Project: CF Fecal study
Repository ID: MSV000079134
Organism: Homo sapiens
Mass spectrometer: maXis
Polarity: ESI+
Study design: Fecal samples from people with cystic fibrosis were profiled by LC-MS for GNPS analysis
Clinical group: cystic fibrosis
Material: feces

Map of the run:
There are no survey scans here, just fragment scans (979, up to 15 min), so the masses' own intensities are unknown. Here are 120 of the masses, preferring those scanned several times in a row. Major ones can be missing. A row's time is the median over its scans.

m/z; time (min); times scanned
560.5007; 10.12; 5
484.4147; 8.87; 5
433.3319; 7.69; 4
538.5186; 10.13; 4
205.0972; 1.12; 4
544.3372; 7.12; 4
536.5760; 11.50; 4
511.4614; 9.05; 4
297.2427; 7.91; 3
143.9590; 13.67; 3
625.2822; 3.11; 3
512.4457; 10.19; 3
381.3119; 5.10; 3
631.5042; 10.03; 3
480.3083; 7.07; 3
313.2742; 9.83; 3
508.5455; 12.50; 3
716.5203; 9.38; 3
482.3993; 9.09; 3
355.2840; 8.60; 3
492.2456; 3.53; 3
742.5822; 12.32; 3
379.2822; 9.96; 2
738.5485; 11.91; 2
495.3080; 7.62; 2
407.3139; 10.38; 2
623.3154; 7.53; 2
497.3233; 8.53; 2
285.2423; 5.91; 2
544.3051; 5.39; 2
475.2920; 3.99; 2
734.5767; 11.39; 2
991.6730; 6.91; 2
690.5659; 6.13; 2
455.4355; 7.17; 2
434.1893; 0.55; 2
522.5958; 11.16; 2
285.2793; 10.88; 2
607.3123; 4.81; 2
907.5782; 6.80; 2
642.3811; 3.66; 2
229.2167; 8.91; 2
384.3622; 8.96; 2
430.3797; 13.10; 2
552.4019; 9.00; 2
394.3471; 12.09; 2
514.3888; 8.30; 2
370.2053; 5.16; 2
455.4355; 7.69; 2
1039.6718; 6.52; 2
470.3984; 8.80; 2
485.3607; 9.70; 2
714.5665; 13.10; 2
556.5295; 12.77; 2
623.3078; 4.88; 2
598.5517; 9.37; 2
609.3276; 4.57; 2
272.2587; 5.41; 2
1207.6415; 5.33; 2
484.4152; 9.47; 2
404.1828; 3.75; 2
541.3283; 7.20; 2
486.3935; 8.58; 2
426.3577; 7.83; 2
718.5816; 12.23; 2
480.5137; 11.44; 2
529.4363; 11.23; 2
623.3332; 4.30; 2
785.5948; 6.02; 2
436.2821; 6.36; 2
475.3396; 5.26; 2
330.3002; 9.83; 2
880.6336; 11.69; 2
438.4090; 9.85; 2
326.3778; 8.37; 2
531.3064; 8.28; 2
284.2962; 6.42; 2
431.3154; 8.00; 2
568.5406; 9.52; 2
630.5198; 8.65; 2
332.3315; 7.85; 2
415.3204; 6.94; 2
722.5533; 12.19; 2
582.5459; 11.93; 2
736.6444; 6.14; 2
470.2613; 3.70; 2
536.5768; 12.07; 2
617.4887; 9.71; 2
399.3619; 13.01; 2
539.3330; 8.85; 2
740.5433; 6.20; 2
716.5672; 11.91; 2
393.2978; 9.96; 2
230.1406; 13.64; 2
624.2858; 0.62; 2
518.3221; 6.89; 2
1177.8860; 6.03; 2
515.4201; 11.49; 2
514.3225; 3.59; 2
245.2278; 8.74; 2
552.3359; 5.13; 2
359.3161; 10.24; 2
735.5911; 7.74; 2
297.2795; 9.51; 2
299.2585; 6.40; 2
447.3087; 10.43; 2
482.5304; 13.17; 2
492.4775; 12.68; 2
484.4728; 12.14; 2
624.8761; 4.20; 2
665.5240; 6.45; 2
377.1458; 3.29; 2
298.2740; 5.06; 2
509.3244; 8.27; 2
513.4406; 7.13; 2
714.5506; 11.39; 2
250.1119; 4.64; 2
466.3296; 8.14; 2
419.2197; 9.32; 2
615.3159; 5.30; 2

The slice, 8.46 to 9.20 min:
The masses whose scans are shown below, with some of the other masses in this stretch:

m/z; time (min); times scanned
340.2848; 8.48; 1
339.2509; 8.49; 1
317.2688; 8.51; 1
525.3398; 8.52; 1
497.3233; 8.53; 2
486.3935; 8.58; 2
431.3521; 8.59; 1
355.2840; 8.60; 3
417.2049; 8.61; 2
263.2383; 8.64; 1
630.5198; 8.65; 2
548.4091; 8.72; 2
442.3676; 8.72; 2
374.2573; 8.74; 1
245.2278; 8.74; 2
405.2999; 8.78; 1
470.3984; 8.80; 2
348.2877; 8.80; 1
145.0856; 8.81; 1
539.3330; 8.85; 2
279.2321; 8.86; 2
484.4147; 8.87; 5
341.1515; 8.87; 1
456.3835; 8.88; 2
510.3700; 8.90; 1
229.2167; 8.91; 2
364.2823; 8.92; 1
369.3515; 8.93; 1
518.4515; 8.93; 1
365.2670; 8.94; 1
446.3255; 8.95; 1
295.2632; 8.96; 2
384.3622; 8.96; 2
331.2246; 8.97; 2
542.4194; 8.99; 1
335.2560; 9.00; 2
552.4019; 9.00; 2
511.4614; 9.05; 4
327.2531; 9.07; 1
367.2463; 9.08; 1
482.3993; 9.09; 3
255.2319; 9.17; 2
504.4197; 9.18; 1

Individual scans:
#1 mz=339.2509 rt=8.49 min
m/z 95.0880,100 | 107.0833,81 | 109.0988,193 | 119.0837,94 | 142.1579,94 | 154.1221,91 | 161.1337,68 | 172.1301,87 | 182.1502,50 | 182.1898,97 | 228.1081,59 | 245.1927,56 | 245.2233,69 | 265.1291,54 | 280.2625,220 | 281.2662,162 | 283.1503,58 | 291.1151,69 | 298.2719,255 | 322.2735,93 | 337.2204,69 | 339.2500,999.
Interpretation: The ion is C18H36NaO4+. This ion alone may not settle the call.

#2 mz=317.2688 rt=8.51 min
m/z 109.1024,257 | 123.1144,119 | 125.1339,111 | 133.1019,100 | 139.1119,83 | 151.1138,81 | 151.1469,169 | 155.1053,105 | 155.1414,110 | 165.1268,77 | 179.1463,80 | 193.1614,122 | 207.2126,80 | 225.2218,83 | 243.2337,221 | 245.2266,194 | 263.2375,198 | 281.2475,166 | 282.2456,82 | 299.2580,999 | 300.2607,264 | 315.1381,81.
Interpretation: Neutral losses: H2O to 299.2580, 2 H2O to 281.2475, 3 H2O to 263.2375. Ranked ion formulas (unconfirmed): C18H37O4+, score 0.83. The first would be C18H36O4 as [M+H]+. If C18H37O4+: fragment formulas: 299.2580 C18H35O3+, 281.2475 C18H33O2+, 263.2375 C18H31O+, 245.2266 C18H29+, 225.2218 C15H29O+, 165.1268 C11H17O+, 139.1119 C9H15O+, 133.1019 C10H13+. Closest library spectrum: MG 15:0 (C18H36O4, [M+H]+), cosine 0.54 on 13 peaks; too weak to name it.

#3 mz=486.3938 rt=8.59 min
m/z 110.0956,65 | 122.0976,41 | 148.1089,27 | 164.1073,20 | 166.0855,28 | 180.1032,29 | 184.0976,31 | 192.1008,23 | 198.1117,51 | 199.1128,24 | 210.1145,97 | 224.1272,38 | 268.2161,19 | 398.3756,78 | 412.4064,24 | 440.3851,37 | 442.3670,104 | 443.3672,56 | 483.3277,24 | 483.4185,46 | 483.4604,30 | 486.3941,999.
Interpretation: Ranked ion formulas (unconfirmed): C26H52N3O5+, score 0.08.

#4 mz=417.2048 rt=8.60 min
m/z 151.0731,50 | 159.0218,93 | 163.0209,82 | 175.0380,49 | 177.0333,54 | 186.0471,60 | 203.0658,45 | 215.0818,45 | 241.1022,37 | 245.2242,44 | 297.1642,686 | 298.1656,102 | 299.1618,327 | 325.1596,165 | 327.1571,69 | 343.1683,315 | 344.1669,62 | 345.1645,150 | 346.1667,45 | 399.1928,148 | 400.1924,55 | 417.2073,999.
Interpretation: Neutral losses: H2O to 399.1928. Ranked ion formulas (unconfirmed): C19H33N2O6S+, score 0.43.

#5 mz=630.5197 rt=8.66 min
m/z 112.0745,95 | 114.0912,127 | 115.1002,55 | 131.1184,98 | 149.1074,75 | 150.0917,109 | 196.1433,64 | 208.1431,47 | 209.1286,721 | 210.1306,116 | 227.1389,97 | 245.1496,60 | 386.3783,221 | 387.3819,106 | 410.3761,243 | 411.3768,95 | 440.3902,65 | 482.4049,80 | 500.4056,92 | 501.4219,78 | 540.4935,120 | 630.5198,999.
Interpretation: Fragments with one fitting formula: 150.0917 C9H12NO+, 131.1184 C6H15N2O+.

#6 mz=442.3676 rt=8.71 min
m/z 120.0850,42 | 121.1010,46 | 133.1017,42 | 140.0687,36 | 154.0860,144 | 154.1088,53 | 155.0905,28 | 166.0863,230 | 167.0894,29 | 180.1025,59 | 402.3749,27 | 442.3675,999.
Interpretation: Ranked ion formulas (unconfirmed): C29H48NO2+, score 0.71. The first would be C29H47NO2 as [M+H]+. If C29H48NO2+: fragments: 180.1025 C10H14NO2+, 166.0863 C9H12NO2+, 154.0860 C8H12NO2+, 133.1017 C10H13+, 121.1010 C9H13+.

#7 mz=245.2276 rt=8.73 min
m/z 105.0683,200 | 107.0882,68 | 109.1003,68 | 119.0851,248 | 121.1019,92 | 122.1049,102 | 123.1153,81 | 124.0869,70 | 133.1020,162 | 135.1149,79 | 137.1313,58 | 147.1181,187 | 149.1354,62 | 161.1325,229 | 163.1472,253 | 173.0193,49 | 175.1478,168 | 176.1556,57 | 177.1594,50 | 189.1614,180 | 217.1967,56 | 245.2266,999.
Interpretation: Best ion formula, uncertain: C18H29+. A better scan would help confirm this.

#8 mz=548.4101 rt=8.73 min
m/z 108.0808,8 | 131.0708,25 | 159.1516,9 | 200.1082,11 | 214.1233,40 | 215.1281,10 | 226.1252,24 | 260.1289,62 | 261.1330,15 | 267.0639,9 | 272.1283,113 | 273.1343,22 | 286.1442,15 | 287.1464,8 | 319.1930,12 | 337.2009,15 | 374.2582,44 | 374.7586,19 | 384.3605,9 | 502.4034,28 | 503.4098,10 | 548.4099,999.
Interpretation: Neutral losses: CH2O2 to 502.4034. Fragments with one fitting formula: 131.0708 C6H11O3+, 108.0808 C7H10N+.

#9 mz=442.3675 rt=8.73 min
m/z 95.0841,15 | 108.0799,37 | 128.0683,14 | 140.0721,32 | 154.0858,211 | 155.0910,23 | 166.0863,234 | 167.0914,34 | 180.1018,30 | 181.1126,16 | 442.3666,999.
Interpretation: Ranked ion formulas (unconfirmed): C29H48NO2+, score 0.69. The first would be C29H47NO2 as [M+H]+. If C29H48NO2+: assigned ions: 180.1018 C10H14NO2+, 166.0863 C9H12NO2+, 154.0858 C8H12NO2+, 108.0799 C7H10N+.

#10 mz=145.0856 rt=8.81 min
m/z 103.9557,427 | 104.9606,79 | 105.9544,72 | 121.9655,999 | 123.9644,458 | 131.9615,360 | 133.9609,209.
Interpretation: Best ion formula, uncertain: C7H13O3+. Much of the strong signal is not assigned to this ion.

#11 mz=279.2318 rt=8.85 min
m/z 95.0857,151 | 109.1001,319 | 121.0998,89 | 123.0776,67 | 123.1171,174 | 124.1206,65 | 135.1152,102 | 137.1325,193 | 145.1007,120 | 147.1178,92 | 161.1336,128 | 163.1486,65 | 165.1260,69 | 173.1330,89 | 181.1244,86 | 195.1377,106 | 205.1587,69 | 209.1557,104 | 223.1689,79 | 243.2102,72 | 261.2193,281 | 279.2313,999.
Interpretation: The ion is C18H31O2+.

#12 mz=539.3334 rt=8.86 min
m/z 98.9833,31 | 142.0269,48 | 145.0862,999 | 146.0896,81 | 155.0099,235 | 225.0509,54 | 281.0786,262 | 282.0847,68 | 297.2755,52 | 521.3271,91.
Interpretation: Best ion formula, uncertain: C26H52O9P+.
Fragment ions: 521.3271 C26H50O8P+ loss of H2O; 281.0786 C10H18O7P+; 225.0509 C7H14O6P+; 155.0099 C3H8O5P+; 145.0862 C7H13O3+

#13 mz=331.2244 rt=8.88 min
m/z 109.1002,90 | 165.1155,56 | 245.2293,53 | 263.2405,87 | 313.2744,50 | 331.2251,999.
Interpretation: Best ion formula, uncertain: C19H32NaO3+. This ion alone may not settle the call.

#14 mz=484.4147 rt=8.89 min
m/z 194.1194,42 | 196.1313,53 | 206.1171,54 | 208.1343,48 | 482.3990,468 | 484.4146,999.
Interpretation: Ranked ion formulas (unconfirmed): C32H54NO2+, score 0.84. The first would be C32H53NO2 as [M+H]+. If C32H54NO2+: assigned ions: 208.1343 C12H18NO2+, 206.1171 C12H16NO2+.

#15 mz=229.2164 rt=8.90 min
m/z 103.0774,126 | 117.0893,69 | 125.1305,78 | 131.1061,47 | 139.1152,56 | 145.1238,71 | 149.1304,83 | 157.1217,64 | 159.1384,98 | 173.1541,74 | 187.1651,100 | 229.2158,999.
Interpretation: Likely formula C14H28O2 ([M+H]+, ion C14H29O2+).

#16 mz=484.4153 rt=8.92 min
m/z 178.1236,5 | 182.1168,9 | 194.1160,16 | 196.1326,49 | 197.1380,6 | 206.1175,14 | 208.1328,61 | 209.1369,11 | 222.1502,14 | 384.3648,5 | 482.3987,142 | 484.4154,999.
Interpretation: Ranked ion formulas (unconfirmed): C32H54NO2+, score 0.89. The first would be C32H53NO2 as [M+H]+. If C32H54NO2+: assigned product ions: 222.1502 C13H20NO2+, 208.1328 C12H18NO2+, 206.1175 C12H16NO2+, 196.1326 C11H18NO2+, 182.1168 C10H16NO2+.

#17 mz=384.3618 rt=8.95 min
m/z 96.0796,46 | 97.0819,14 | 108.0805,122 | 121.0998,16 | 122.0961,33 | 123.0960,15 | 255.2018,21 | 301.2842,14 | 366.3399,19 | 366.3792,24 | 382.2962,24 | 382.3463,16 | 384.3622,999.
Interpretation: Fragments with one fitting formula: 122.0961 C8H12N+, 108.0805 C7H10N+.

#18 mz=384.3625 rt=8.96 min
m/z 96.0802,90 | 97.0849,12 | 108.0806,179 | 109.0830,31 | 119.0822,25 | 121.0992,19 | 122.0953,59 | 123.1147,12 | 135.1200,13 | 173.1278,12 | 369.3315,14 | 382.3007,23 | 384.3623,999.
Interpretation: Ranked ion formulas (unconfirmed): C27H46N+, score 0.78. If C27H46N+: assigned product ions: 122.0953 C8H12N+, 108.0806 C7H10N+, 96.0802 C6H10N+.

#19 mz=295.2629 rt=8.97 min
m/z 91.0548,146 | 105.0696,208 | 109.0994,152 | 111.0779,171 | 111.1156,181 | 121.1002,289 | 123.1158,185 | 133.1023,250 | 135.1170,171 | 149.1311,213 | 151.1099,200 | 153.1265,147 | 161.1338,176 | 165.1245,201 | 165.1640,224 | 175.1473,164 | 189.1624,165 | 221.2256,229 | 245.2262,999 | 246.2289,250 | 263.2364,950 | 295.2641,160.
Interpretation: Likely formula C19H34O2 ([M+H]+, ion C19H35O2+). Likely class: Fatty Acyls.
Fragment ions: 295.2641 C19H35O2+ (precursor); 263.2364 C18H31O+ loss of CH4O; 245.2262 C18H29+; 221.2256 C16H29+ loss of C3H6O2; 165.1640 C12H21+; 153.1265 C10H17O+; 135.1170 C10H15+; 133.1023 C10H13+; 123.1158 C9H15+; 121.1002 C9H13+; 105.0696 C8H9+; 91.0548 C7H7+

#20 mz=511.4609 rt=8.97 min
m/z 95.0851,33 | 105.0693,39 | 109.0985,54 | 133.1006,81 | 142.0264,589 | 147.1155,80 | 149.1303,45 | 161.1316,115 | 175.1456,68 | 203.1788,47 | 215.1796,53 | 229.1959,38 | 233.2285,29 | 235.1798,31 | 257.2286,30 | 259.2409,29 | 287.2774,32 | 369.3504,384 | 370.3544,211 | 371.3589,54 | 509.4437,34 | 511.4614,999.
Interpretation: Fragments with one fitting formula: 133.1006 C10H13+, 105.0693 C8H9+, 95.0851 C7H11+.

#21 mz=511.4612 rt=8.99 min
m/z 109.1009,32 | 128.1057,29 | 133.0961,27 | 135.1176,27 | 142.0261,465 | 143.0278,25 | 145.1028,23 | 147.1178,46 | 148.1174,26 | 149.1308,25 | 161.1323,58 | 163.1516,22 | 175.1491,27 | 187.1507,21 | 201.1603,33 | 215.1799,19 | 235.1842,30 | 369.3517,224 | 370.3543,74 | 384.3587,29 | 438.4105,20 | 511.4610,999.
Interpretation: Fragments with one fitting formula: 161.1323 C12H17+, 147.1178 C11H15+, 135.1176 C10H15+, 133.0961 C5H13N2O2+, 109.1009 C8H13+.

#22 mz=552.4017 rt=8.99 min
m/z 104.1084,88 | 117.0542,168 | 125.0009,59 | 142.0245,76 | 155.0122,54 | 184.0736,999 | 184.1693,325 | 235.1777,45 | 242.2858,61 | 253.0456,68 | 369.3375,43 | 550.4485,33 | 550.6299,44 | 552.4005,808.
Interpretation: lysophosphatidylcholine; LPC 20:0; C28H58NO7P; [M+H]+. The spectrum gives chain length, not branching or attachment site.
Fragment ions: 552.4005 C28H59NO7P+ (precursor); 369.3375 C23H45O3+; 253.0456 C8H14O7P+; 242.2858 C16H36N+; 184.1693 C11H22NO+; 184.0736 C5H15NO4P+; 125.0009 C2H6O4P+; 117.0542 C5H9O3+

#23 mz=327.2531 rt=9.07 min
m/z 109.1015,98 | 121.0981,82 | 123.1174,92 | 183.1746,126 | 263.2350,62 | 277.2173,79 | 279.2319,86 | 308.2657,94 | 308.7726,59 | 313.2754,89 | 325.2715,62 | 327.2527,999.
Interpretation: Best ion formula, uncertain: C19H35O4+.
Fragment ions: 327.2527 C19H35O4+ (precursor); 279.2319 C18H31O2+ loss of CH4O2; 277.2173 C18H29O2+; 263.2350 C18H31O+ loss of CH2O2 + H2O; 183.1746 C12H23O+; 123.1174 C9H15+; 109.1015 C8H13+

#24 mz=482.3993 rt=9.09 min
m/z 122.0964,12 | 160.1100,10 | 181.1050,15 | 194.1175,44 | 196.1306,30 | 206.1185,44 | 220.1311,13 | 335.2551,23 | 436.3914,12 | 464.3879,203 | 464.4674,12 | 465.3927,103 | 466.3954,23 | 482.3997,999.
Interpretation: Neutral losses: H2O to 464.3879. Fragments with one fitting formula: 122.0964 C8H12N+.

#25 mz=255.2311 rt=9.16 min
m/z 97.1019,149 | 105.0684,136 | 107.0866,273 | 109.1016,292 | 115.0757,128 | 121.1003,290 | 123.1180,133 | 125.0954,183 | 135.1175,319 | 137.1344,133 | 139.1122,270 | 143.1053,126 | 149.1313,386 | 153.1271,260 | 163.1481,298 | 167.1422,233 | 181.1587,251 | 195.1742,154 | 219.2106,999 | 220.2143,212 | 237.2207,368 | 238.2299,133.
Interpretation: The ion is C16H31O2+.
Fragment ions: 237.2207 C16H29O+ loss of H2O; 219.2106 C16H27+ loss of 2 H2O; 195.1742 C13H23O+ loss of C3H8O; 181.1587 C12H21O+ loss of C4H10O; 167.1422 C11H19O+ loss of C5H12O; 153.1271 C10H17O+; 139.1122 C9H15O+; 135.1175 C10H15+; 125.0954 C8H13O+; 121.1003 C9H13+; 115.0757 C6H11O2+; 109.1016 C8H13+; 107.0866 C8H11+; 97.1019 C7H13+

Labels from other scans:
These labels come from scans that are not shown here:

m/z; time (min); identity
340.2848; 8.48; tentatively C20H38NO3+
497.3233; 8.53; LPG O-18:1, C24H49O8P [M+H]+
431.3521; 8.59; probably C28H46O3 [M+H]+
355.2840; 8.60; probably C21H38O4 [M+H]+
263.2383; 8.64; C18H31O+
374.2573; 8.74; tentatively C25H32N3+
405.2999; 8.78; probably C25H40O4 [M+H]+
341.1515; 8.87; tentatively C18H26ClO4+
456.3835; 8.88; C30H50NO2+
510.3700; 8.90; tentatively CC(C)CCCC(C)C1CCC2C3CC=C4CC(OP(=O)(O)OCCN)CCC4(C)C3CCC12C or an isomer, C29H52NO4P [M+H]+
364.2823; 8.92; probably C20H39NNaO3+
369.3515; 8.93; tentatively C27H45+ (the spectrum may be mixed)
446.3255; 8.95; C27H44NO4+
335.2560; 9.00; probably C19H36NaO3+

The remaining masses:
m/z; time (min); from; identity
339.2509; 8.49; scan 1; probably C18H36NaO4+
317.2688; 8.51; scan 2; unassigned
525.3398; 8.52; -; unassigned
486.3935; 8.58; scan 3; unassigned
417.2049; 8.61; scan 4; unassigned
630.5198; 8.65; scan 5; unassigned
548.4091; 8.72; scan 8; unassigned
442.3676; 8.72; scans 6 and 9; unassigned
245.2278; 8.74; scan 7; tentatively C18H29+
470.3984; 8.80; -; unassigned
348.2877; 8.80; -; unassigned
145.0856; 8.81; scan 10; tentatively C7H13O3+ (the spectrum may be mixed)
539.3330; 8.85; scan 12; tentatively C26H52O9P+
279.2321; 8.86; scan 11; probably C18H31O2+
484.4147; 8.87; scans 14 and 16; unassigned
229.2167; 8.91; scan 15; probably C14H28O2 [M+H]+
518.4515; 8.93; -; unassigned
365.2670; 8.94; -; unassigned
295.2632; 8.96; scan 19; probably C19H34O2 [M+H]+
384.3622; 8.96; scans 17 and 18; unassigned
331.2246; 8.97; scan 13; tentatively C19H32NaO3+
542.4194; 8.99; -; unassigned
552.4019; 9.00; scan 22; LPC 20:0, C28H58NO7P [M+H]+
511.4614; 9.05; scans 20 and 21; unassigned
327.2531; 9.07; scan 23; tentatively C19H35O4+
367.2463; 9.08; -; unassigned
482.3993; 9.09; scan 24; unassigned
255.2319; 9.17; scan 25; C16H31O2+
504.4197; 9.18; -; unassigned